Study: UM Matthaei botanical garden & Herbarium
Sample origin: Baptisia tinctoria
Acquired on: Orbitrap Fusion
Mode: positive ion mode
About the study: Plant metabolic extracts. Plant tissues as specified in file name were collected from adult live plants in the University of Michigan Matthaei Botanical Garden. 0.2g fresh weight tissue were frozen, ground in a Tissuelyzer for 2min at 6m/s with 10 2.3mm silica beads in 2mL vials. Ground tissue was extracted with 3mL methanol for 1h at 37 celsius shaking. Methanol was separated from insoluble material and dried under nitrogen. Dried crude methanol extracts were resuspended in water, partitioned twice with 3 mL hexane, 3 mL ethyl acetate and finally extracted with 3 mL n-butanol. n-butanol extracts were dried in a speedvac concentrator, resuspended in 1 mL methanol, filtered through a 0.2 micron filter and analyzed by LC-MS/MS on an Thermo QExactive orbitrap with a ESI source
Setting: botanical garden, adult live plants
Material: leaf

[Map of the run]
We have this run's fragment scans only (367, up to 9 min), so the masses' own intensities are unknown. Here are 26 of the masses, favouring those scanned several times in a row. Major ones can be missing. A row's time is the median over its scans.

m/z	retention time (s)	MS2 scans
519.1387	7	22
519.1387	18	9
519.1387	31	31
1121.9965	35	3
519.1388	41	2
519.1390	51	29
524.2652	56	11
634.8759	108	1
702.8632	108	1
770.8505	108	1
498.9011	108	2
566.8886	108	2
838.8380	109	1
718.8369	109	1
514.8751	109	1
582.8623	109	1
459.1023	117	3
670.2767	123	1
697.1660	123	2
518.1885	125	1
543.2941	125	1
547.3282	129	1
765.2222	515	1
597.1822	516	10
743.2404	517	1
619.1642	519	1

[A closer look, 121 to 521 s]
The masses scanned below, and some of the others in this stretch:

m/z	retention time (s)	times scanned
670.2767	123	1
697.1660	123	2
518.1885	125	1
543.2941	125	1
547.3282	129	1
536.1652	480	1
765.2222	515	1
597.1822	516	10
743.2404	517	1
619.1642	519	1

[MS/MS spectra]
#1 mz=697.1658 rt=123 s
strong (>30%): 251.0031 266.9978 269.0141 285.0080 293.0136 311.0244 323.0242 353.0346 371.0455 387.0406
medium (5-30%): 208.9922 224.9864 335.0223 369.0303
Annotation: Tentative formulas, best first: C27H37O19S+ 0.57. The first would be C27H36O19S as [M+H]+. If C27H37O19S+: assigned ions: 387.0406 C11H15O15+, 371.0455 C11H15O14+, 369.0303 C11H13O14+, 335.0223 C15H11O7S+, 323.0242 C10H11O12+, 311.0244 C9H11O12+, 293.0136 C9H9O11+, 269.0141 C7H9O11+, 266.9978 C7H7O11+, 251.0031 C7H7O10+, 224.9864 C9H5O5S+, 208.9922 C5H5O9+. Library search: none.

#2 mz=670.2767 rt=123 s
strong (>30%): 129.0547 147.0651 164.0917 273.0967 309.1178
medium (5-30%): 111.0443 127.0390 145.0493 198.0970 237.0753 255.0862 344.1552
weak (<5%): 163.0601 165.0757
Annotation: Best ion formula, uncertain: C24H48NO20+. (p = 0.79).
Peak formulas, by exact mass: m/z 344.1552 C12H26NO10+; m/z 309.1178 C12H21O9+; m/z 273.0967 C12H17O7+; m/z 255.0862 C12H15O6+; m/z 237.0753 C12H13O5+; m/z 198.0970 C6H16NO6+; m/z 165.0757 C6H13O5+; m/z 164.0917 C6H14NO4+; m/z 147.0651 C6H11O4+; m/z 145.0493 C6H9O4+; m/z 129.0547 C6H9O3+; m/z 127.0390 C6H7O3+; m/z 111.0443 C6H7O2+

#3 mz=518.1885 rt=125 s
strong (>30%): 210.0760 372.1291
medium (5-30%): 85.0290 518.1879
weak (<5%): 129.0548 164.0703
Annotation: Tentative formulas, best first: C22H32NO13+ 0.48. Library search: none.

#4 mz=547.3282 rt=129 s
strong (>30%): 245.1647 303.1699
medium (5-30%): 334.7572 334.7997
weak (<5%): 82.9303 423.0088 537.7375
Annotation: Best ion formula, uncertain: C32H43N4O4+. (p = 0.73).
Chance of each structure for C32H42N4O4 [M+H]+: CNC1CCC(C(=O)NC(Cc2cccc(OC)c2)C(=O)N2CCC(N3C(=O)C(C)(C)c4ccccc43)CC2)C1, p=0.12; CNC1CCC(C(=O)NC(Cc2ccc(OC)cc2)C(=O)N2CCC(N3C(=O)C(C)(C)c4ccccc43)CC2)C1, p=0.05; CNC1CCC(C(N)=O)(C(Cc2ccc(OC)cc2)C(=O)N2CCC(N3C(=O)C(C)(C)c4ccccc43)CC2)C1, p=0.04; other, p=0.79
Peak formulas, by exact mass: m/z 303.1699 C17H23N2O3+; m/z 245.1647 C15H21N2O+

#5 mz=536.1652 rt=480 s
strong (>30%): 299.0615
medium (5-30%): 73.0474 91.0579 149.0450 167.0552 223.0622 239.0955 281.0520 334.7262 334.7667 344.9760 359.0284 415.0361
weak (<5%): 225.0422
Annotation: Likely siloxane background ion. (p = 0.95)

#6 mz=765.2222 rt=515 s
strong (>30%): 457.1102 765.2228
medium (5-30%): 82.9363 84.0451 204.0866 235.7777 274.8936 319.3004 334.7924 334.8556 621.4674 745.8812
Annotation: Tentatively Troxerutin, CC1OC(OCC2OC(Oc3c(-c4ccc(OCCO)c(OCCO)c4)oc4cc(OCCO)cc(O)c4c3=O)C(O)C(O)C2O)C(O)C(O)C1O or a related isomer (C33H42O19, [M+Na]+). (p = 0.61). Likely class: Flavonoids.
Peak formulas, by exact mass: m/z 765.2228 precursor; m/z 457.1102 C21H22NaO10+

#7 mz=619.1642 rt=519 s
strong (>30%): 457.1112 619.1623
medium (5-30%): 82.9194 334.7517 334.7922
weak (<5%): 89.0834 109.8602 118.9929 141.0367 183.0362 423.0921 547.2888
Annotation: Best ion formula, uncertain: C27H32NaO15+. (p = 0.82).
Peak formulas, by exact mass: m/z 619.1623 precursor; m/z 457.1112 C21H22NaO10+

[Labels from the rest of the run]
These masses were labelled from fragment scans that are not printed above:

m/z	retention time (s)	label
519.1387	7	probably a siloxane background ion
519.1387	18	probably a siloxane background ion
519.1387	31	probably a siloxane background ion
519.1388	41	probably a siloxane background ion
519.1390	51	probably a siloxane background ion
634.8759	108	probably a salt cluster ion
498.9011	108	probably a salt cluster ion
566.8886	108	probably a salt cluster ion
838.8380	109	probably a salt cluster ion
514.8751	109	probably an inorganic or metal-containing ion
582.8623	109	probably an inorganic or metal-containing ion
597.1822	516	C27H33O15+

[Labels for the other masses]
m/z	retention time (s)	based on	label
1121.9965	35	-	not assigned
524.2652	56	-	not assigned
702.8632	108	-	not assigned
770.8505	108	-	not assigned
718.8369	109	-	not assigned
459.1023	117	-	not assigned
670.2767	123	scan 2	tentatively C24H48NO20+
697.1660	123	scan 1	not assigned
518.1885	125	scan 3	not assigned
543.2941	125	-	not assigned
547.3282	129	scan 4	tentatively C32H43N4O4+
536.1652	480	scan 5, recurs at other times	probably a siloxane background ion (perhaps background, or a peak's tail)
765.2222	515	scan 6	tentatively Troxerutin or an isomer, C33H42O19 [M+Na]+
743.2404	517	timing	probably [M+H]+ of the molecule that gives 765.2222 (tentatively Troxerutin or an isomer)
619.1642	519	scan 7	tentatively C27H32NaO15+

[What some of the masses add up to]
- At 515 s, 2 masses probably come from one molecule, tentatively Troxerutin or an isomer (C33H42O19): 765.2222 [M+Na]+ and 743.2404 [M+H]+.